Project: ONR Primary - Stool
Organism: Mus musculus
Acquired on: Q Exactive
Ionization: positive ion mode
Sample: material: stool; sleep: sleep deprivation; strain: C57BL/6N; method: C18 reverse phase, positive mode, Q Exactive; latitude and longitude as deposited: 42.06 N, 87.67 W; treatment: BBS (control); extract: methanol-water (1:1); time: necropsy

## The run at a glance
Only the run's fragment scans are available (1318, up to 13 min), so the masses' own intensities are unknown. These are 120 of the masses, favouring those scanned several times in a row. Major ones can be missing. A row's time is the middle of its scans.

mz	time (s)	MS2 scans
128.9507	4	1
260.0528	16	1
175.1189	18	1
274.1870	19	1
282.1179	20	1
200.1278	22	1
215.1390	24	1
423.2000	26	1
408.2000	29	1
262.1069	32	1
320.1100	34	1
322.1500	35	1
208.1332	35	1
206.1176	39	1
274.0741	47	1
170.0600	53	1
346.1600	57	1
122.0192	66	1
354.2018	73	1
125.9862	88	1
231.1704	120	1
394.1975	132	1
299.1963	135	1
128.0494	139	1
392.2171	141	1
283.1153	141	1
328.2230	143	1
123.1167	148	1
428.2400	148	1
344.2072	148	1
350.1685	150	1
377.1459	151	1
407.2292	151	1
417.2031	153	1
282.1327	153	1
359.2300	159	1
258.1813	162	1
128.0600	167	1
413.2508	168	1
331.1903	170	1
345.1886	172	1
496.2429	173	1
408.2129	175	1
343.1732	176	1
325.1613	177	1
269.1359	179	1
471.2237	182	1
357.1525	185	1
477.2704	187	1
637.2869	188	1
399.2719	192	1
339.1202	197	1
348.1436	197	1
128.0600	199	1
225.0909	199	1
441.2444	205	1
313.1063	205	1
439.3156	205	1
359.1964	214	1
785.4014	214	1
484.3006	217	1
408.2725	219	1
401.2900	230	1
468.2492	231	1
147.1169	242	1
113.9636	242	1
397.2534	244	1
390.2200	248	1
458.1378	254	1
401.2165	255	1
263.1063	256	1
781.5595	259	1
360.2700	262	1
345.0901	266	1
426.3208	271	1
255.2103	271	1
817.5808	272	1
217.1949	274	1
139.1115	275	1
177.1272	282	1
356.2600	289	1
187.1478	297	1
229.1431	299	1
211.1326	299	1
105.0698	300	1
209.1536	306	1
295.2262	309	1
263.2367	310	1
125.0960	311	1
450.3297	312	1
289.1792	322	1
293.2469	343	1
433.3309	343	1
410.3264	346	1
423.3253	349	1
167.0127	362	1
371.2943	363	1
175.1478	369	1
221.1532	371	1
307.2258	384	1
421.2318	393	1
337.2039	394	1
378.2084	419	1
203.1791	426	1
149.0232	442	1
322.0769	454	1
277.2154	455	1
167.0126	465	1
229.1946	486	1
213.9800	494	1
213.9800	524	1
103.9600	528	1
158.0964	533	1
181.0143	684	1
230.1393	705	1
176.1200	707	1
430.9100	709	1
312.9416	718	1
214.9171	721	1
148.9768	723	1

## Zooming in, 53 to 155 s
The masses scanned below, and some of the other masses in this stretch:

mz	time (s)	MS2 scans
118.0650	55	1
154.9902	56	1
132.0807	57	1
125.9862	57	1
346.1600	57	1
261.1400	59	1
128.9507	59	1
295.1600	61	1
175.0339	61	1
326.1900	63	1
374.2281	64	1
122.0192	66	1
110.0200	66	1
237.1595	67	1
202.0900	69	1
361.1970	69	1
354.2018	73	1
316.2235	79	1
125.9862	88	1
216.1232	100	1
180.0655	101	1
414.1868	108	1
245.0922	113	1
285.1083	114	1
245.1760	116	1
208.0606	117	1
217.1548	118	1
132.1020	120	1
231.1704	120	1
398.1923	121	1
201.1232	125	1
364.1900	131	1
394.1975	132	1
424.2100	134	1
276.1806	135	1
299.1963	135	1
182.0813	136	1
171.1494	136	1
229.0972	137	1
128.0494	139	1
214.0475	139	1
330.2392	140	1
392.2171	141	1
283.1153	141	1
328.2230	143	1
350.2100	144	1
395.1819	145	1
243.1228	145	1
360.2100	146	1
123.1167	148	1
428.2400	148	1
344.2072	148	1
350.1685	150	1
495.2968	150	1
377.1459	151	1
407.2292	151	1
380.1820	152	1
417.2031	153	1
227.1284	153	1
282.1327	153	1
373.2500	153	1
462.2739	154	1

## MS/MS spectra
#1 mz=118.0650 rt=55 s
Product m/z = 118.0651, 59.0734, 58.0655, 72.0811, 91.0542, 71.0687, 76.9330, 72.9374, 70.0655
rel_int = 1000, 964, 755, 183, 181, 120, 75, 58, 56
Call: Composition C8H8N+; not identified further.

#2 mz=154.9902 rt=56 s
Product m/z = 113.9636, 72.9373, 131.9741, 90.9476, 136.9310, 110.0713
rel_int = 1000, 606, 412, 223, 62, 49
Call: Reads as inorganic or metal-containing ion. Estimated probability 0.80.

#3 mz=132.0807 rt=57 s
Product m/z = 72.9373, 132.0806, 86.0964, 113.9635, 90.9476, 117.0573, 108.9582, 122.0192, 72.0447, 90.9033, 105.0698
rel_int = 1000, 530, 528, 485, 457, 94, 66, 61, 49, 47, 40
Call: Best ion formula, uncertain: C9H10N+. Much of the strong signal is not assigned to this ion.

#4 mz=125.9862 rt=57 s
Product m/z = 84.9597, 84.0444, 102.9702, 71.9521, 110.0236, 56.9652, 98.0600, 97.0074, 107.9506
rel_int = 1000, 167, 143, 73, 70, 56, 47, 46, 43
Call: Reads as calcium adduct ion (CaC3H4NO2+). Estimated probability 0.65.

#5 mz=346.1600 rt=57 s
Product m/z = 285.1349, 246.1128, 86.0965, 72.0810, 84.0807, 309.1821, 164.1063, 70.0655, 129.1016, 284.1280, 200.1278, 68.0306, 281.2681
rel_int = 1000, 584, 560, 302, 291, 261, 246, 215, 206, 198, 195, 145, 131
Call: Small ions: 86.0965 C5H12N+, 84.0807 C5H10N+, 72.0810 C4H10N+, 70.0655 C4H8N+. Commonly read as 86.0965 (leucine or isoleucine immonium), 84.0807 (lysine or pipecolate immonium), 70.0655 (proline immonium), though other structures fit. Formula: undetermined. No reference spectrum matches.

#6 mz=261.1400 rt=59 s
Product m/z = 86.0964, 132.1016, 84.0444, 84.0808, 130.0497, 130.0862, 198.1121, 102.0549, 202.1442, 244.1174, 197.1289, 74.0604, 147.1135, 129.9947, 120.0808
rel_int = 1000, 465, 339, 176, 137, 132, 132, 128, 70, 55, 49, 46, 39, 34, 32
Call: Small ions: 132.1016 C6H14NO2+. Formula: undetermined. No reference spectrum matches.

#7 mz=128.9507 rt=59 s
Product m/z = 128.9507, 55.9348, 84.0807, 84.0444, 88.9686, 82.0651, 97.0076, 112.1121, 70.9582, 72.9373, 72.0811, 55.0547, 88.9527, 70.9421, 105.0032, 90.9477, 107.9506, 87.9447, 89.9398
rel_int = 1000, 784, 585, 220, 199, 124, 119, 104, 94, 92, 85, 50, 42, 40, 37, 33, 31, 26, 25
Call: Reads as inorganic or metal-containing ion. Estimated probability 0.80.

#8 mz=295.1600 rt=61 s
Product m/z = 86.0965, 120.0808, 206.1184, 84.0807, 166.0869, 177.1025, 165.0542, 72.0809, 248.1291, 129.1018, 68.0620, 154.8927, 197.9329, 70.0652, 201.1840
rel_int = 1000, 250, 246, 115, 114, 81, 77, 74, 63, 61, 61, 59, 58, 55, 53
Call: Small ions: 120.0808 C8H10N+, 86.0965 C5H12N+, 84.0807 C5H10N+, 72.0809 C4H10N+, 70.0652 C4H8N+. Commonly read as 120.0808 (phenylalanine immonium), 86.0965 (leucine or isoleucine immonium), though other structures fit. Formula: undetermined. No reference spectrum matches.

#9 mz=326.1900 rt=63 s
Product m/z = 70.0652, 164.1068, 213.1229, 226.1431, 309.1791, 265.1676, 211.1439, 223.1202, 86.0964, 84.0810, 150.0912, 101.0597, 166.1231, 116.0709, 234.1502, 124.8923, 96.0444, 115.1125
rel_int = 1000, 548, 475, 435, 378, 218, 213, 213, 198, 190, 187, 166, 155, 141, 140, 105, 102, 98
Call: Small ions: 166.1231 C10H16NO+, 164.1068 C10H14NO+, 150.0912 C9H12NO+, 116.0709 C5H10NO2+, 101.0597 C5H9O2+, 96.0444 C5H6NO+, 86.0964 C5H12N+, 84.0810 C5H10N+, 70.0652 C4H8N+. Commonly read as 86.0964 (leucine or isoleucine immonium), 84.0810 (lysine or pipecolate immonium), 70.0652 (proline immonium), though other structures fit. Formula: undetermined. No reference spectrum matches.

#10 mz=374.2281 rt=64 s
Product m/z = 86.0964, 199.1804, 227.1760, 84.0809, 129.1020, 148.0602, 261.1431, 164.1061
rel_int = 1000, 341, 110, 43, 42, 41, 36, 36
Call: [M+H]+ of C17H31N3O6; a weak lead is Ile-Ile-Glu, CCC(C)C(N)C(=O)NC(C(=O)NC(CCC(=O)O)C(=O)O)C(C)CC or something close to it. Estimated probability 0.51.
Ranked candidates for C17H31N3O6 [M+H]+:
  Ile-Ile-Glu, CCC(C)C(N)C(=O)NC(C(=O)NC(CCC(=O)O)C(=O)O)C(C)CC, p=16%
  Leu-Leu-Glu, CC(C)CC(N)C(=O)NC(CC(C)C)C(=O)NC(CCC(=O)O)C(=O)O, p=10%
  Ile-Leu-Glu, CCC(C)C(N)C(=O)NC(CC(C)C)C(=O)NC(CCC(=O)O)C(=O)O, p=7%
  Leu-Ile-Glu, CCC(C)C(NC(=O)C(N)CC(C)C)C(=O)NC(CCC(=O)O)C(=O)O, p=5%
  not listed, p=62%
Annotated peaks:
  227.1760 C12H23N2O2+
  199.1804 C11H23N2O+
  148.0602 C5H10NO4+
  129.1020 C6H13N2O+
  86.0964 C5H12N+
  84.0809 C5H10N+

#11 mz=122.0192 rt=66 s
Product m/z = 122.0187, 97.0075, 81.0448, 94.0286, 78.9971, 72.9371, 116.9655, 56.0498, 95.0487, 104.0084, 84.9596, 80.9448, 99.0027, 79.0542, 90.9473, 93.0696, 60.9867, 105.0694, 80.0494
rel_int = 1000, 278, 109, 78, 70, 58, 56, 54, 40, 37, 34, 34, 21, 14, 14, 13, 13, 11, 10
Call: Mass differences fit H2O to 104.0084. Formula: undetermined. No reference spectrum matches.

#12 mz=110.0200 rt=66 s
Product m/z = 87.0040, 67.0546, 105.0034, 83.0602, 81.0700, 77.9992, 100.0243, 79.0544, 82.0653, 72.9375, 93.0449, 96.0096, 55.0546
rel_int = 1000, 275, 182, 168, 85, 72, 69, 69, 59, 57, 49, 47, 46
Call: Reads as inorganic or metal-containing ion. This scan alone may not settle the call. Estimated probability 0.90.

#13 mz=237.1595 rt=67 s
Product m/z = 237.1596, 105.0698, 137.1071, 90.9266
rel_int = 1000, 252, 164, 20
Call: Best ion formula, uncertain: C13H21N2O2+. Estimated probability 0.89.
Ranked candidates for C13H20N2O2 [M+H]+:
  tert-butyl N-[(3-methylphenyl)methylamino]carbamate, Cc1cccc(CNNC(=O)OC(C)(C)C)c1, p=12%
  not listed, p=88%
Annotated peaks:
  237.1596 precursor
  137.1071 C8H13N2+
  105.0698 C8H9+

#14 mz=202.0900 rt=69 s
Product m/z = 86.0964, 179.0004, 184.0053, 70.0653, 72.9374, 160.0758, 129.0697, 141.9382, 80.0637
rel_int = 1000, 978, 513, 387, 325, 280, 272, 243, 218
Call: Small ions: 86.0964 C5H12N+, 70.0653 C4H8N+. Commonly read as 86.0964 (leucine or isoleucine immonium), 70.0653 (proline immonium), though other structures fit. Formula: undetermined. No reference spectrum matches.

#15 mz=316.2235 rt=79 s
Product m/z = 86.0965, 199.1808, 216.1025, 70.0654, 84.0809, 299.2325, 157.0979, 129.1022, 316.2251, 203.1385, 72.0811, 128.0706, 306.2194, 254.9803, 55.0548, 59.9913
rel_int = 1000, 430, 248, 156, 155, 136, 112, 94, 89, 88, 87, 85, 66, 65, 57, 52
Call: C15H30N3O4+; most likely C15H29N3O4 as [M+H]+. No structure assigned. Estimated probability 0.90.
Annotated peaks:
  316.2251 precursor
  203.1385 C9H19N2O3+
  199.1808 C11H23N2O+
  157.0979 C7H13N2O2+
  129.1022 C6H13N2O+
  128.0706 C6H10NO2+
  86.0965 C5H12N+
  84.0809 C5H10N+
  72.0811 C4H10N+
  70.0654 C4H8N+
  55.0548 C4H7+

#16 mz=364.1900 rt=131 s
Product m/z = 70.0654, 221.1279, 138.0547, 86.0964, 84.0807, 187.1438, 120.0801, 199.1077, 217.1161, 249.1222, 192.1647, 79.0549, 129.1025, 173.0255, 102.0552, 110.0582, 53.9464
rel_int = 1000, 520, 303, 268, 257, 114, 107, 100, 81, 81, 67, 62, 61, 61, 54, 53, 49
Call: Small ions: 138.0547 C7H8NO2+, 129.1025 C6H13N2O+, 120.0801 C8H10N+, 102.0552 C4H8NO2+, 86.0964 C5H12N+, 84.0807 C5H10N+, 70.0654 C4H8N+. Commonly read as 86.0964 (leucine or isoleucine immonium), 84.0807 (lysine or pipecolate immonium), 70.0654 (proline immonium), though other structures fit. Formula: undetermined. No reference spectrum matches.

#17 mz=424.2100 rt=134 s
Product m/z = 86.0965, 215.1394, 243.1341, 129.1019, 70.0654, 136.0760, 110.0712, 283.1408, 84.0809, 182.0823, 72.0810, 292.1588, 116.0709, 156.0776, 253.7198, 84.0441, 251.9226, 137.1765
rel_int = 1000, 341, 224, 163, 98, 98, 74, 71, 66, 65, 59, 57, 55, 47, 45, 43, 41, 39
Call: Small ions: 136.0760 C8H10NO+, 129.1019 C6H13N2O+, 116.0709 C5H10NO2+, 110.0712 C5H8N3+, 86.0965 C5H12N+, 84.0809 C5H10N+, 72.0810 C4H10N+, 70.0654 C4H8N+. Commonly read as 86.0965 (leucine or isoleucine immonium), though other structures fit. Formula: undetermined. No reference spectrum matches.

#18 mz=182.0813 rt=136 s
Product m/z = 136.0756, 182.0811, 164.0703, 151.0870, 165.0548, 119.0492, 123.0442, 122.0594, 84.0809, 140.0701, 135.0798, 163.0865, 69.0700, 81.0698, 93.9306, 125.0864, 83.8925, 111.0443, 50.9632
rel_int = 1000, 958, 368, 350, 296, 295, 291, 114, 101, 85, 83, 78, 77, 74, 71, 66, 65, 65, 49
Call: C9H12NO3+; most likely C9H11NO3 as [M+H]+. No structure assigned. Estimated probability 0.89. Class: Carboxylic acids and derivatives.
Ranked candidates for C9H11NO3 [M+H]+:
  Tyrosine, NC(Cc1ccc(O)cc1)C(=O)O, p=44%
  not listed, p=56%
Annotated peaks:
  182.0811 precursor
  165.0548 C9H9O3+
  164.0703 C9H10NO2+
  140.0701 C7H10NO2+
  136.0756 C8H10NO+
  123.0442 C7H7O2+
  122.0594 C7H8NO+
  119.0492 C8H7O+
  111.0443 C6H7O2+
  84.0809 C5H10N+
  81.0698 C6H9+
  69.0700 C5H9+

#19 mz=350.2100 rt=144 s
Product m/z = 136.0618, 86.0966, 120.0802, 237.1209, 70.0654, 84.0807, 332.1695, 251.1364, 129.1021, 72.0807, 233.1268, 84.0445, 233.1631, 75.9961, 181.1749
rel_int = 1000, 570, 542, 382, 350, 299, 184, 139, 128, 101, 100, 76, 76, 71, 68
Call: Small ions: 136.0618 C5H6N5+, 129.1021 C6H13N2O+, 120.0802 C8H10N+, 86.0966 C5H12N+, 84.0807 C5H10N+, 84.0445 C4H6NO+, 72.0807 C4H10N+, 70.0654 C4H8N+. Commonly read as 136.0618 (protonated adenine), 120.0802 (phenylalanine immonium), 86.0966 (leucine or isoleucine immonium), though other structures fit. Tentative formulas, best first: C18H29ClN5+, score 0.09. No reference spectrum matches.

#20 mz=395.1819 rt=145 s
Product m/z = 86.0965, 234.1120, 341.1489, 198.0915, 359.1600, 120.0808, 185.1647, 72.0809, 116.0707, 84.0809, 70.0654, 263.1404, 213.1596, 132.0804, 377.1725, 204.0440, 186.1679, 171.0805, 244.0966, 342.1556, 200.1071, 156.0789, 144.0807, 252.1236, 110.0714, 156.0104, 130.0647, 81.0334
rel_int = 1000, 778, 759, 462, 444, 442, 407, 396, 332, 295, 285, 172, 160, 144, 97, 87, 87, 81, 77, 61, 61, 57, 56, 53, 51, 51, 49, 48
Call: C19H27N2O7+; most likely C19H26N2O7 as [M+H]+. No structure assigned. Estimated probability 0.90. Class: Carboxylic acids and derivatives.
Annotated peaks:
  359.1600 C19H23N2O5+
  342.1556 C16H24NO7+
  341.1489 C19H21N2O4+
  252.1236 C13H18NO4+
  244.0966 C14H14NO3+
  234.1120 C13H16NO3+
  213.1596 C11H21N2O2+
  200.1071 C13H14NO+
  198.0915 C13H12NO+
  185.1647 C10H21N2O+
  171.0805 C12H11O+
  144.0807 C10H10N+
  132.0804 C9H10N+
  130.0647 C9H8N+
  120.0808 C8H10N+
  116.0707 C5H10NO2+
  86.0965 C5H12N+
  84.0809 C5H10N+
  81.0334 C5H5O+
  72.0809 C4H10N+
  70.0654 C4H8N+

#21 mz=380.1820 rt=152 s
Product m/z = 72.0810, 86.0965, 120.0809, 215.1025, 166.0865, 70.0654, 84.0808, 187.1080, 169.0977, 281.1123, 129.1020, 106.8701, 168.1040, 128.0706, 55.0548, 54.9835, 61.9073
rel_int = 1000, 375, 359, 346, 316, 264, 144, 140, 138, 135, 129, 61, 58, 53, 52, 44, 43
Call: [M+H]+ of C18H25N3O6; a weak lead is Val-Asp-Phe, CC(C)C(N)C(=O)NC(CC(=O)O)C(=O)NC(Cc1ccccc1)C(=O)O or something close to it. Estimated probability 0.57. Class: Polypeptides.
Annotated peaks:
  281.1123 C13H17N2O5+
  215.1025 C9H15N2O4+
  187.1080 C8H15N2O3+
  169.0977 C8H13N2O2+
  166.0865 C9H12NO2+
  129.1020 C6H13N2O+
  128.0706 C6H10NO2+
  120.0809 C8H10N+
  86.0965 C5H12N+
  84.0808 C5H10N+
  72.0810 C4H10N+
  70.0654 C4H8N+
  55.0548 C4H7+

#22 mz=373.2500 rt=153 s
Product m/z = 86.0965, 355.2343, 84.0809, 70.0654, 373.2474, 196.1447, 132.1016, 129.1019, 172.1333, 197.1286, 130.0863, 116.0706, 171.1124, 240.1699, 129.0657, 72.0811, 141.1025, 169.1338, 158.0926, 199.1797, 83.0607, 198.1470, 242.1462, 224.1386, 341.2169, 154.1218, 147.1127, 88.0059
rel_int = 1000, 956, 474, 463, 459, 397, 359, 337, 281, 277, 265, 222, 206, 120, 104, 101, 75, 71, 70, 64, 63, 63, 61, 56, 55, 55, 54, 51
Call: Small ions: 172.1333 C9H18NO2+, 169.1338 C9H17N2O+, 147.1127 C6H15N2O2+, 141.1025 C7H13N2O+, 130.0863 C6H12NO2+, 129.0657 C5H9N2O2+, 116.0706 C5H10NO2+, 86.0965 C5H12N+, 84.0809 C5H10N+, 83.0607 C4H7N2+, 72.0811 C4H10N+, 70.0654 C4H8N+. Commonly read as 86.0965 (leucine or isoleucine immonium), 84.0809 (lysine or pipecolate immonium), 70.0654 (proline immonium), though other structures fit. Formula: undetermined. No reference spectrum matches.

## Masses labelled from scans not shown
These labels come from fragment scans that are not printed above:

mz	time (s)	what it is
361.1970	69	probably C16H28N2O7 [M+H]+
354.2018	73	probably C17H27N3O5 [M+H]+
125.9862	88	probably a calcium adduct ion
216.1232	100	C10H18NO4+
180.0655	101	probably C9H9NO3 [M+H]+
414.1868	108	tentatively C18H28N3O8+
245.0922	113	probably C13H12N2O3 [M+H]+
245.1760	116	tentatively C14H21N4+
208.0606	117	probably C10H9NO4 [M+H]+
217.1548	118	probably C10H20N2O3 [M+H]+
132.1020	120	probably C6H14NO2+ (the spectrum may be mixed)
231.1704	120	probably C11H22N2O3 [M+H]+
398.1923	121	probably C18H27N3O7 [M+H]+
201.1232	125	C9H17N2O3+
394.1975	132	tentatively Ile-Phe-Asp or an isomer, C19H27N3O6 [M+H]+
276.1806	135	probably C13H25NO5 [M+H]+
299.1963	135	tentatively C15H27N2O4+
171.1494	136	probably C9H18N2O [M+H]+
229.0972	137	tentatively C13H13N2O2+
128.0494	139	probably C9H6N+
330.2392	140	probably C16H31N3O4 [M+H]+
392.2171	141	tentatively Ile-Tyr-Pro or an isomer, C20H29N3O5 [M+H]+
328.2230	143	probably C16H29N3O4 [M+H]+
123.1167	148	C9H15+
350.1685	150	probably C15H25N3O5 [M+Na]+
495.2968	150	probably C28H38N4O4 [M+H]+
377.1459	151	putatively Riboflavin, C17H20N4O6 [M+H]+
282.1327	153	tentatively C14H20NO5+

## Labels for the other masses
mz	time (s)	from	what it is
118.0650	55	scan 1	probably C8H8N+
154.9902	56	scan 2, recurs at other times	probably an inorganic or metal-containing ion (perhaps background, or a peak's tail)
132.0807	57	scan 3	tentatively C9H10N+ (the spectrum may be mixed)
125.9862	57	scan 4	probably a calcium adduct ion
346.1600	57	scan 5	unknown
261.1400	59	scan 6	unknown
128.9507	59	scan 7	probably an inorganic or metal-containing ion
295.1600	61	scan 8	unknown
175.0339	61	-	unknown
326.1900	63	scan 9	unknown
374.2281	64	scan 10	tentatively Ile-Ile-Glu or an isomer, C17H31N3O6 [M+H]+
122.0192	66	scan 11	unknown
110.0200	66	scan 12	probably an inorganic or metal-containing ion
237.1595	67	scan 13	tentatively C13H21N2O2+
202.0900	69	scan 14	unknown
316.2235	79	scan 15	probably C15H29N3O4 [M+H]+
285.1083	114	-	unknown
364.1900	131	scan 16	unknown
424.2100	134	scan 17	unknown
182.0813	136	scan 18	probably C9H11NO3 [M+H]+
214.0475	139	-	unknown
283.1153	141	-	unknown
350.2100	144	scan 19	unknown
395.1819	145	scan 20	probably C19H26N2O7 [M+H]+
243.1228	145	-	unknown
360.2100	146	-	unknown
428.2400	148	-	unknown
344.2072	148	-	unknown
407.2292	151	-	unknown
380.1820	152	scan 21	tentatively Val-Asp-Phe or an isomer, C18H25N3O6 [M+H]+
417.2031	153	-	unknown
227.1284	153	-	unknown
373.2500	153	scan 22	unknown
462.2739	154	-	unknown